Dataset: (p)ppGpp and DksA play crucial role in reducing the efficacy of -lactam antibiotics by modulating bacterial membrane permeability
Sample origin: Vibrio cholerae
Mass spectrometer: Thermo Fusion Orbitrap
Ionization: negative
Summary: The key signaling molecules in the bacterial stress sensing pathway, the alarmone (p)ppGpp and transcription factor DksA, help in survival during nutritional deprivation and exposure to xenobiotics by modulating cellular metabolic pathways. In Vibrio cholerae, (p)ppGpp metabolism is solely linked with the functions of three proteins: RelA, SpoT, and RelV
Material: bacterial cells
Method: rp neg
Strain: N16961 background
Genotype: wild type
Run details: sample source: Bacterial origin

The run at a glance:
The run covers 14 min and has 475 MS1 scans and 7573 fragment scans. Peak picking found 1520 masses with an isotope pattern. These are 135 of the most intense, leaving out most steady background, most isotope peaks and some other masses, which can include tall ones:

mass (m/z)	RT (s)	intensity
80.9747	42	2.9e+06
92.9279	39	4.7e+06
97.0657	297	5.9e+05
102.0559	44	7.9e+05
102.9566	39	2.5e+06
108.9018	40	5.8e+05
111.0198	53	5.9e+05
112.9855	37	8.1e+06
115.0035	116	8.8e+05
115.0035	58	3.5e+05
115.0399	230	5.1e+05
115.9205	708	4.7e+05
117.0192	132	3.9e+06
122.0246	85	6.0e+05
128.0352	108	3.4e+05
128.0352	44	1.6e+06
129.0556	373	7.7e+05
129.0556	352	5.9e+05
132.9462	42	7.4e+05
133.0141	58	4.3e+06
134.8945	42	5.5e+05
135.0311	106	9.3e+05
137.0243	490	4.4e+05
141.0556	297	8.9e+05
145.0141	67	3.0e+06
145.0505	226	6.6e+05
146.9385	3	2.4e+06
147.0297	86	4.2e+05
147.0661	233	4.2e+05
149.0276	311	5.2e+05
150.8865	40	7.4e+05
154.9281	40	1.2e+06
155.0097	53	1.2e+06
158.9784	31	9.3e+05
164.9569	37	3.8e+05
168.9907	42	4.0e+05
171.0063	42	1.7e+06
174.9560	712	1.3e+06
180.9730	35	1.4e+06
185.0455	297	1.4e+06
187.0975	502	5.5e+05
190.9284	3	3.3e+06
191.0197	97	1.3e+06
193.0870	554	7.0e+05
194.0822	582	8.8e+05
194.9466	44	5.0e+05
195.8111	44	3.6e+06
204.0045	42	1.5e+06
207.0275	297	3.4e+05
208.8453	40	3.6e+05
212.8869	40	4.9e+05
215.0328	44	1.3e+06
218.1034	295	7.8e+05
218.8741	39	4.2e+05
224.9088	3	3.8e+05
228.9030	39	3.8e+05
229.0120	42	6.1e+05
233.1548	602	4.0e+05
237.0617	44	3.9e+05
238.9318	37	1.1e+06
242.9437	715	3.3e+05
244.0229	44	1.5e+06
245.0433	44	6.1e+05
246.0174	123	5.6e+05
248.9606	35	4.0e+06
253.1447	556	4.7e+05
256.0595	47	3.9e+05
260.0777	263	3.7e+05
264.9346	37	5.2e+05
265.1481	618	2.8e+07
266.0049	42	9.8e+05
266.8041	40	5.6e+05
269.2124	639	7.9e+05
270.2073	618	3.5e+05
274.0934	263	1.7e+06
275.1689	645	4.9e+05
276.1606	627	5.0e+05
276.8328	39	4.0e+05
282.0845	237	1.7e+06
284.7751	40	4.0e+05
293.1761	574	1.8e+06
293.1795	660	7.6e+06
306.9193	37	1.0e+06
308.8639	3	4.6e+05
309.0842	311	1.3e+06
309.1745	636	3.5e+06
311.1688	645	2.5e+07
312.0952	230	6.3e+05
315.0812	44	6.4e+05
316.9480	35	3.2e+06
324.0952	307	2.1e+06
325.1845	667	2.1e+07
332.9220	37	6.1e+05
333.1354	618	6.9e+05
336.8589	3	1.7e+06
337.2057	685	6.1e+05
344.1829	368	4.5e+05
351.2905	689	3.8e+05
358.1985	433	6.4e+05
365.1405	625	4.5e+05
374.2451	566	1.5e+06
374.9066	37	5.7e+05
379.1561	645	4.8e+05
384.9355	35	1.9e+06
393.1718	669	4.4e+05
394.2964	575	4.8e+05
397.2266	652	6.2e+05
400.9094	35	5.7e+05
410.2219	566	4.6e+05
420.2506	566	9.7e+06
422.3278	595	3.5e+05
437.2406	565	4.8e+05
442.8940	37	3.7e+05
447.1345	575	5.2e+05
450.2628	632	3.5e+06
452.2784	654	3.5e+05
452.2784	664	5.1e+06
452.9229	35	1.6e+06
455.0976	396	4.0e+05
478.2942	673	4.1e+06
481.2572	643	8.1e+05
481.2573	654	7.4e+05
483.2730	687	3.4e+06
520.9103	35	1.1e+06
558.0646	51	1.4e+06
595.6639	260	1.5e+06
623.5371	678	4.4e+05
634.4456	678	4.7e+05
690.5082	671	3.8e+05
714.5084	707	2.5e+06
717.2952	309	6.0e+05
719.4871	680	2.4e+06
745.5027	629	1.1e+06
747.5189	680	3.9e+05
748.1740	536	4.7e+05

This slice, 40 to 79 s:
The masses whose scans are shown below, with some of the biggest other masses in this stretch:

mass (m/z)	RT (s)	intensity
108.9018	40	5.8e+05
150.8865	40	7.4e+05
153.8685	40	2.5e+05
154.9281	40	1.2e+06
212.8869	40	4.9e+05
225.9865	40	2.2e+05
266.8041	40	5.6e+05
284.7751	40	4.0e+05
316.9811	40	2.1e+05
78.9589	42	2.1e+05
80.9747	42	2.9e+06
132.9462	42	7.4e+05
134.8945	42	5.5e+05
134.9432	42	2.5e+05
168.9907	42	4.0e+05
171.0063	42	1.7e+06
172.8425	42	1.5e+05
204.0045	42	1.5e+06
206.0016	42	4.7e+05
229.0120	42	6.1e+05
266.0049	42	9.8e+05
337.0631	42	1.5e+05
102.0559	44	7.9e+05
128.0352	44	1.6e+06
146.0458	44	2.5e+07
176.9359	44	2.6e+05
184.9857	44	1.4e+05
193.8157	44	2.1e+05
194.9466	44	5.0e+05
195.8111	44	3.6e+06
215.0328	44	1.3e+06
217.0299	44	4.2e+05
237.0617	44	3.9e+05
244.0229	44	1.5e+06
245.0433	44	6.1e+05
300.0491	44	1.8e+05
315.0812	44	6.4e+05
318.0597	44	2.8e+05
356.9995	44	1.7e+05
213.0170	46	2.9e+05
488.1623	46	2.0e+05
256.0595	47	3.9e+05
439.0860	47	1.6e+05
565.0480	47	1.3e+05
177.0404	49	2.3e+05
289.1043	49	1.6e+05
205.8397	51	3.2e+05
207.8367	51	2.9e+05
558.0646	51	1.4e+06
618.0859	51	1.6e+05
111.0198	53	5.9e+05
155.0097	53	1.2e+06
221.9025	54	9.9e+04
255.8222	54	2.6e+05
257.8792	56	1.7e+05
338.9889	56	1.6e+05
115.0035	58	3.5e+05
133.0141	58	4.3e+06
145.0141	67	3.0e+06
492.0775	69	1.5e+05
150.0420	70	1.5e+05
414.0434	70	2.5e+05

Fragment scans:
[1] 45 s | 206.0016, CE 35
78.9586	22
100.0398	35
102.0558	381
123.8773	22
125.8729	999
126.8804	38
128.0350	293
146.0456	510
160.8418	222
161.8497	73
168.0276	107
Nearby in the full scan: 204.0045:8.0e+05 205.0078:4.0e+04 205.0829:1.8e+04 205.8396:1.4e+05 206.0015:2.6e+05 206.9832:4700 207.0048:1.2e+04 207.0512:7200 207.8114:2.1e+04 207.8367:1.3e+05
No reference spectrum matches. No confident formula.

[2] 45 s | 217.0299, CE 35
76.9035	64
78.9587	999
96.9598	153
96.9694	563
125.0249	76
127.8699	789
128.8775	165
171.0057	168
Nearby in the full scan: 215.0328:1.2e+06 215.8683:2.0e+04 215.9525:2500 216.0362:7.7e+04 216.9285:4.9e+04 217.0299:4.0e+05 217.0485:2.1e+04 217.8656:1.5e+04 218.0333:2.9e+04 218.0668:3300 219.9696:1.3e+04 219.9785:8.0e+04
Reads as inorganic or metal-containing ion.

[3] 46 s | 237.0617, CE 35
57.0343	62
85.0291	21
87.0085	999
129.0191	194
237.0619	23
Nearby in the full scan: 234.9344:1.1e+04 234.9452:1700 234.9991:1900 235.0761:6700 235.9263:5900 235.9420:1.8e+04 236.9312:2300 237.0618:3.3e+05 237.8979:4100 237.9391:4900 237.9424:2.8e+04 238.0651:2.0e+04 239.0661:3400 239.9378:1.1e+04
[M-H]- of C8H14O8; best candidate, uncertain: O=C(O)C(=O)CC(O)C(O)C(O)C(O)CO.
Possible structures for C8H14O8 [M-H]- (probability):
- O=C(O)C(=O)CC(O)C(O)C(O)C(O)CO 0.52
- 3-Deoxy-manno-oct-2-ulosonic acid, O=C(O)C1(O)CC(O)C(O)C(C(O)CO)O1 0.26
- other 0.22

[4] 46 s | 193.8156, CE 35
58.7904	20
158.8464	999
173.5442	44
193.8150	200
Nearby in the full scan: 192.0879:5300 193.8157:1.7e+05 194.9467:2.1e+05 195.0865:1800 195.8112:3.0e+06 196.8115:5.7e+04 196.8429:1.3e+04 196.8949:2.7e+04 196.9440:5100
Reads as inorganic or metal-containing ion. A better scan would help confirm this.

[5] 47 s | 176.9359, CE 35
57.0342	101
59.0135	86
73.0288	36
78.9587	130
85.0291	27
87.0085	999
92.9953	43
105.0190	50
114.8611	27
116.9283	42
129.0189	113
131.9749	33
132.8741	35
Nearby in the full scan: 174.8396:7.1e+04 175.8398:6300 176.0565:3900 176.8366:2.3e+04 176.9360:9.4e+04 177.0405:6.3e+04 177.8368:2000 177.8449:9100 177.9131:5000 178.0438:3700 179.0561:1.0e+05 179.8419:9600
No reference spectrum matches. No confident formula. Losses from the precursor: H3PO4 to 78.9587.

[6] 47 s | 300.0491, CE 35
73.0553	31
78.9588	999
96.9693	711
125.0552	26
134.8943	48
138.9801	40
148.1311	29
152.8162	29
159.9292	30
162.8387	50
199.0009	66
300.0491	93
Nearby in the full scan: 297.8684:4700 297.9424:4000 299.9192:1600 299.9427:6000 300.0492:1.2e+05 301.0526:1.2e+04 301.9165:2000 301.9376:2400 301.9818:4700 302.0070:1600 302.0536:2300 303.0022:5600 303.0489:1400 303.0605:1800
[M-H]- of C8H16NO9P; best candidate, uncertain: N-Acetyl-D-Glucosamine 6-Phosphate, CC(=O)NC1C(O)OC(COP(=O)(O)O)C(O)C1O. Likely class: Organooxygen compounds.
Possible structures for C8H16NO9P [M-H]- (probability):
- N-Acetyl-D-Glucosamine 6-Phosphate, CC(=O)NC1C(O)OC(COP(=O)(O)O)C(O)C1O 0.61
- CC(=O)NC(C=O)C(O)C(O)C(O)COP(=O)(O)O 0.07
- other 0.32

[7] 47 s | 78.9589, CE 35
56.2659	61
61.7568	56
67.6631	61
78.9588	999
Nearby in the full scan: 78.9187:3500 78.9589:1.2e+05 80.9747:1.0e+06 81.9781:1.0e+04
Elutes with scan 6, whose fragments include this mass, so it may be a piece broken off in the ion source. Without that clue: Best ion formula, uncertain: O3P-. May be an in-source fragment.

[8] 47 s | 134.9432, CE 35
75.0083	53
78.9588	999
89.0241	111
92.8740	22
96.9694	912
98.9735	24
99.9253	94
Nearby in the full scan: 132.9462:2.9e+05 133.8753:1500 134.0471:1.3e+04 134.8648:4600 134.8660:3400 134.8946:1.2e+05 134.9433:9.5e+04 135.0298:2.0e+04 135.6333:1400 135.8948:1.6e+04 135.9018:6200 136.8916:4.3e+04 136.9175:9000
Reads as inorganic or metal-containing ion. The spectrum may be mixed.

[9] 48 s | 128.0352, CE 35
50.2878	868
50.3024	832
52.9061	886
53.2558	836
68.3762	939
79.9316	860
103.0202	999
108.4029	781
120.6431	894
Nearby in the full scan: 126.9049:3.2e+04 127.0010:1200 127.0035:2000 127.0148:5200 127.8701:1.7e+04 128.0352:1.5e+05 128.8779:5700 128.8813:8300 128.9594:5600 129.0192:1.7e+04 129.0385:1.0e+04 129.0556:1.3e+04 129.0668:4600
Best ion formula, uncertain: C5H6NO3-. Much of the strong signal is not assigned to this ion.

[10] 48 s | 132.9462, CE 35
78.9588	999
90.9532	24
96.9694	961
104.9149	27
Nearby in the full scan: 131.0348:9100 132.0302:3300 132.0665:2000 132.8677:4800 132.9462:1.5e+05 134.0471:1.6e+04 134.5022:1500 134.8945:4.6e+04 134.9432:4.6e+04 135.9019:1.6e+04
Reads as inorganic or metal-containing ion. A better scan would help confirm this.

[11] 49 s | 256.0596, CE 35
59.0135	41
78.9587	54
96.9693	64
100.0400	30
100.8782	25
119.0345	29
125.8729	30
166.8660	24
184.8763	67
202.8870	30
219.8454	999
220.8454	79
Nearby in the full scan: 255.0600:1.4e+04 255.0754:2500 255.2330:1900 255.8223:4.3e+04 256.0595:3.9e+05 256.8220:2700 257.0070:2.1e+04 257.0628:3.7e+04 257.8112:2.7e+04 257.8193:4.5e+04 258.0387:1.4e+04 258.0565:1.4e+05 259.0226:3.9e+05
Reads as inorganic or metal-containing ion.

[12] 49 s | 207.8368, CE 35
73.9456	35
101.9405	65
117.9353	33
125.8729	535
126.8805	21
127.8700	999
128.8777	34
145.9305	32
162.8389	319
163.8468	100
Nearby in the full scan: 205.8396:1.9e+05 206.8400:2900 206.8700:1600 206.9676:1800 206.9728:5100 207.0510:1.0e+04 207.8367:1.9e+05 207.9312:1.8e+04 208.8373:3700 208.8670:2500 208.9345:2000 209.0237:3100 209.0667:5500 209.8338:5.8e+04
Reads as inorganic or metal-containing ion.

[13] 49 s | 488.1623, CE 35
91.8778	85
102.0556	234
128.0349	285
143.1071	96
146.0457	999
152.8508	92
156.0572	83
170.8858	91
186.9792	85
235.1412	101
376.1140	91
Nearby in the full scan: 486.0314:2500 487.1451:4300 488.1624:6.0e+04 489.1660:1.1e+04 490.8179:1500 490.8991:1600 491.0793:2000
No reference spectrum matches. No confident formula.

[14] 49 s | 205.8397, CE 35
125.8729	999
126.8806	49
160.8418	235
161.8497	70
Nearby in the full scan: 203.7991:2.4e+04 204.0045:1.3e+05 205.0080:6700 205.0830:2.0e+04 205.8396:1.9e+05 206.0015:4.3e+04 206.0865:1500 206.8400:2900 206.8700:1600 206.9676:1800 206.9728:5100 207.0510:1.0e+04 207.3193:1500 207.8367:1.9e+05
Reads as inorganic or metal-containing ion.

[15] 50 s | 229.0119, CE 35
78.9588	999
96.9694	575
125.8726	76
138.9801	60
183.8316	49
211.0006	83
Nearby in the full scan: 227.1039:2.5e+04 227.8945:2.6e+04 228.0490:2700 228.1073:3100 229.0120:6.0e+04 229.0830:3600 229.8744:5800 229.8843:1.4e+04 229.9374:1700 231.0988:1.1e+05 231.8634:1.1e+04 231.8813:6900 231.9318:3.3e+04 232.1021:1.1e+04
Ion formula C5H10O8P-; adduct and structure open.

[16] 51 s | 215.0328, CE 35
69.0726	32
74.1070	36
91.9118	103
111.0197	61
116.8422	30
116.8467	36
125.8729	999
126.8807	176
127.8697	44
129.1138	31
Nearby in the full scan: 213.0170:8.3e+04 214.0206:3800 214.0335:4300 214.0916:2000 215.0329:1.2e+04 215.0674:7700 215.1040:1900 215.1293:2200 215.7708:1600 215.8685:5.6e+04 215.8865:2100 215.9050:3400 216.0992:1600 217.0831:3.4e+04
Reads as inorganic or metal-containing ion. The spectrum may be mixed.

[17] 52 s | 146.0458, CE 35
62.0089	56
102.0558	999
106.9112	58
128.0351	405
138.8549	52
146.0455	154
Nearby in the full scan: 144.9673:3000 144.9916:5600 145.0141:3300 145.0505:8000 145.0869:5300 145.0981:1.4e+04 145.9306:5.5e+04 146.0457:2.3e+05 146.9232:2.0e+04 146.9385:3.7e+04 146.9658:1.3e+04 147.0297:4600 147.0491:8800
Ion formula C5H8NO4-; adduct and structure open. Likely class: Carboxylic acids and derivatives.

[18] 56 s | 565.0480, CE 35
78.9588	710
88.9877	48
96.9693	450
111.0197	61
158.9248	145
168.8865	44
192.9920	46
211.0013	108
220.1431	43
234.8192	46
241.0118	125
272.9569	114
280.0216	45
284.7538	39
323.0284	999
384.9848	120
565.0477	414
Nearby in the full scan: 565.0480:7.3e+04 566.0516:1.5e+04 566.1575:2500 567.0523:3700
C15H24N2O17P2, seen as [M-H]-. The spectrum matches Uridine diphosphate glucose, O=c1nc(O)ccn1C1OC(COP(=O)(O)OP(=O)(O)OC2OC(CO)C(O)C(O)C2O)C(O)C1O (MSI level 2). A positional isomer or stereoisomer could give the same spectrum. Class: Nucleosides, nucleotides, and analogues > Pyrimidine nucleotides.

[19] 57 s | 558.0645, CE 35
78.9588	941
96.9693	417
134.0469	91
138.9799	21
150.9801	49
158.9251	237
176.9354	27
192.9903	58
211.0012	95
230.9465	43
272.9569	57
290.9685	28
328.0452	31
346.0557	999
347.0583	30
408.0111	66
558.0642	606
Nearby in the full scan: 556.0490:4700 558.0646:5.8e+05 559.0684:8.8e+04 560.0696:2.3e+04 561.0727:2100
[M-H]- of Adenosine 5'-diphosphoribose (C15H23N5O14P2); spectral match. c12ncn(C3OC(COP(=O)(O)OP(=O)(O)OCC4OC(O)C(O)C4O)C(O)C3O)c1ncnc2N Could also be Nc1ncnc2c1ncn2C1OC(COP(=O)(O)OP(=O)(O)OCC(O)C(O)C(O)C=O)C(O)C1O.

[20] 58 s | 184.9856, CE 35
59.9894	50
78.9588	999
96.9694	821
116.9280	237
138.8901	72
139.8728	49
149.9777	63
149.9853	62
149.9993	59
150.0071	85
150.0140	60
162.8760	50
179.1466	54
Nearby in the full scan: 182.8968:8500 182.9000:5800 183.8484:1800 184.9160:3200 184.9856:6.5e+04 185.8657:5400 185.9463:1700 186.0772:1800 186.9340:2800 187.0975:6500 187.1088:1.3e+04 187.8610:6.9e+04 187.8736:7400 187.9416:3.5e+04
C3H6O7P-; most likely C3H7O7P as [M-H]-. No structure assigned.
Possible structures for C3H7O7P [M-H]- (probability):
- 2-phosphoglyceric acid, O=C(O)C(CO)OP(=O)(O)O 0.33
- 3-phosphoglyceric acid, O=C(O)C(O)COP(=O)(O)O 0.30
- phosphono 2,3-dihydroxypropanoate, O=C(OP(=O)(O)O)C(O)CO 0.04
- other 0.33

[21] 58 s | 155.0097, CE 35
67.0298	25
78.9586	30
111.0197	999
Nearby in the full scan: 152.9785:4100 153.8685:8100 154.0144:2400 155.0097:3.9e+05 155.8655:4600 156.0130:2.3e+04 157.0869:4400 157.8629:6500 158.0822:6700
C5H3N2O4-; most likely C5H4N2O4 as [M-H]-. No structure assigned.
Possible structures for C5H4N2O4 [M-H]- (probability):
- Orotic acid, O=C(O)c1cc(O)nc(O)n1 0.33
- other 0.67

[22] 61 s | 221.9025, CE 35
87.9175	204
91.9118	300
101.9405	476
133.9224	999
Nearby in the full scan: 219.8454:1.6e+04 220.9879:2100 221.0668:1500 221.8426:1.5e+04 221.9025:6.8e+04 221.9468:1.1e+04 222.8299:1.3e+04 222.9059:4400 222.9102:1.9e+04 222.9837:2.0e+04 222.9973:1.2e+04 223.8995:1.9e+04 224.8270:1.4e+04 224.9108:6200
Reads as inorganic or metal-containing ion.

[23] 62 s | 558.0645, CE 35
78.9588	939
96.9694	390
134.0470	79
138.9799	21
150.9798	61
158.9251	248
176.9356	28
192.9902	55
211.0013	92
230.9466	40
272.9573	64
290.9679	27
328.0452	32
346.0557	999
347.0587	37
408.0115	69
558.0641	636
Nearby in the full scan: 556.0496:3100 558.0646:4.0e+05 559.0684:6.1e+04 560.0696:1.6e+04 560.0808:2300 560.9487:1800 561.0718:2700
Marker ions: 96.9694 dihydrogen phosphate, 78.9588 metaphosphate. [M-H]-, C15H23N5O14P2, Nc1ncnc2c1ncn2C1OC(COP(=O)(O)OP(=O)(O)OCC2OC(O)C(O)C2O)C(O)C1O, Adenosine 5'-diphosphoribose [level 2] Ambiguous: Nc1ncnc2c1ncn2C1OC(COP(=O)(O)OP(=O)(O)OCC(O)C(O)C(O)C=O)C(O)C1O fits too.

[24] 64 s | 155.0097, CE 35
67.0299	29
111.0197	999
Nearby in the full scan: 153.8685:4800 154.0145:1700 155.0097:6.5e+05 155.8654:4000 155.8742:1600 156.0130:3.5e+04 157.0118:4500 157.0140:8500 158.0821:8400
C5H3N2O4-; most likely C5H4N2O4 as [M-H]-. No structure assigned.
Possible structures for C5H4N2O4 [M-H]- (probability):
- Orotic acid, O=C(O)c1cc(O)nc(O)n1 0.33
- other 0.67

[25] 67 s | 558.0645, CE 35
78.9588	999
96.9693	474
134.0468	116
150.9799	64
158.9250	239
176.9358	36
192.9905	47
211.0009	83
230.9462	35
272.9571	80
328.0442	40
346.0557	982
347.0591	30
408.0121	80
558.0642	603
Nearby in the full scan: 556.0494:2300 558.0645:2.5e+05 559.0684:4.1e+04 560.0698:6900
Adenosine 5'-diphosphoribose, C15H23N5O14P2, [M-H]-, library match (level 2). SMILES Nc1ncnc2c1ncn2C1OC(COP(=O)(O)OP(=O)(O)OCC2OC(O)C(O)C2O)C(O)C1O The spectrum does not separate it from Nc1ncnc2c1ncn2C1OC(COP(=O)(O)OP(=O)(O)OCC(O)C(O)C(O)C=O)C(O)C1O.

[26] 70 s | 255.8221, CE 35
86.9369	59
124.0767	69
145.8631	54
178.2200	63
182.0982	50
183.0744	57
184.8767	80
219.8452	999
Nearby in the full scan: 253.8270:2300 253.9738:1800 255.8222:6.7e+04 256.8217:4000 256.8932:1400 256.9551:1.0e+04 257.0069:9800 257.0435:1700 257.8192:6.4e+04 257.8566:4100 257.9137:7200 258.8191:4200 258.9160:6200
Reads as inorganic or metal-containing ion.

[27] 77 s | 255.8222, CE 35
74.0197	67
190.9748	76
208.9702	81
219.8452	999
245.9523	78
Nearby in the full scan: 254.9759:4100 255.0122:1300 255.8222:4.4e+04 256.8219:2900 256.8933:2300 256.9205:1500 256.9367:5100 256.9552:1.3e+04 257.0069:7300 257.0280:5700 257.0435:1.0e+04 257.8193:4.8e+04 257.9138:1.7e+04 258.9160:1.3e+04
Reads as inorganic or metal-containing ion.

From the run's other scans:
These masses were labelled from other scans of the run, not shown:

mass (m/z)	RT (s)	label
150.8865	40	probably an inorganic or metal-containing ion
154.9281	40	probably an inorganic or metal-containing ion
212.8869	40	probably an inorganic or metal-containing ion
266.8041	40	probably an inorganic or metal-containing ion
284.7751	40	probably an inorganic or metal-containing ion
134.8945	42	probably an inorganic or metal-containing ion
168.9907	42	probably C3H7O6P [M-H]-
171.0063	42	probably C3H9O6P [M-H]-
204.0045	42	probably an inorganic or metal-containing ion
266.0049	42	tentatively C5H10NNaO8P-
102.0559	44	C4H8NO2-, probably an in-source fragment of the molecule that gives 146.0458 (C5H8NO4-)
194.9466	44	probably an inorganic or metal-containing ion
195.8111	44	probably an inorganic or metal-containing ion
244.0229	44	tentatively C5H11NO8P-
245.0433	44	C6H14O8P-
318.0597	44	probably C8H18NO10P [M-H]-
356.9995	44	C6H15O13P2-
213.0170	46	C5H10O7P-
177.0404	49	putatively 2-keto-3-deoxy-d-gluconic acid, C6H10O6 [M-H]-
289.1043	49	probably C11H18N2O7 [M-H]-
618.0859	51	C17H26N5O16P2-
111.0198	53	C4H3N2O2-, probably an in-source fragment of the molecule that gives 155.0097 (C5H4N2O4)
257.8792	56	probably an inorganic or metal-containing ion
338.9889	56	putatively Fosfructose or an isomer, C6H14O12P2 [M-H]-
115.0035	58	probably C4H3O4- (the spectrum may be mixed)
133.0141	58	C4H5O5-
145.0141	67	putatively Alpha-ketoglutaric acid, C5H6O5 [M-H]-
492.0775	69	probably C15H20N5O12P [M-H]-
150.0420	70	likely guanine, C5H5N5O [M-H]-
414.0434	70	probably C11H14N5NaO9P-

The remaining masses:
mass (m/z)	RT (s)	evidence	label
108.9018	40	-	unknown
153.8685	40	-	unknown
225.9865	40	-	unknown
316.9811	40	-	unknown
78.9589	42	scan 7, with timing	O3P-, probably an in-source fragment of the molecule that gives 300.0491 (tentatively N-Acetyl-D-Glucosamine 6-Phosphate)
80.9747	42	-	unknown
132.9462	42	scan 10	probably an inorganic or metal-containing ion
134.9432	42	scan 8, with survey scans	probably an isotope peak of 132.9462
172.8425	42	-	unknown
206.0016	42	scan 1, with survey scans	probably an isotope peak of 204.0045
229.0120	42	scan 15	C5H10O8P-
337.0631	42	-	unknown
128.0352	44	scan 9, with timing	C5H6NO3-, probably an in-source fragment of the molecule that gives 146.0458 (C5H8NO4-)
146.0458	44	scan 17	C5H8NO4-
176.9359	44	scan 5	unknown
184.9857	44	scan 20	probably C3H7O7P [M-H]-
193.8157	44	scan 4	probably an inorganic or metal-containing ion
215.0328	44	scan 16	probably an inorganic or metal-containing ion
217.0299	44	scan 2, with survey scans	probably an isotope peak of 215.0328
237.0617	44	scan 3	tentatively O=C(O)C(=O)CC(O)C(O)C(O)C(O)CO, C8H14O8 [M-H]-
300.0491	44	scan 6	tentatively N-Acetyl-D-Glucosamine 6-Phosphate, C8H16NO9P [M-H]-
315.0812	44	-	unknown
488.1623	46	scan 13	unknown
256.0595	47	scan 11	probably an inorganic or metal-containing ion
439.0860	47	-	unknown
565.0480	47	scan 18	putatively Uridine diphosphate glucose or an isomer, C15H24N2O17P2 [M-H]-
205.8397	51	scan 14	probably an inorganic or metal-containing ion
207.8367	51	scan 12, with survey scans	probably an isotope peak of 205.8397
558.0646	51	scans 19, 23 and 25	putatively Adenosine 5'-diphosphoribose or an isomer, C15H23N5O14P2 [M-H]-
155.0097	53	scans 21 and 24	probably C5H4N2O4 [M-H]-
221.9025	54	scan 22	probably an inorganic or metal-containing ion
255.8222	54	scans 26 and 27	probably an inorganic or metal-containing ion

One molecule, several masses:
- At 44 s, 2 masses probably come from one molecule, tentatively N-Acetyl-D-Glucosamine 6-Phosphate (C8H16NO9P): 300.0491 [M-H]- and 78.9589 fragment.
- At 53 s, 2 masses probably come from one molecule, C5H4N2O4: 155.0097 [M-H]- and 111.0198 fragment.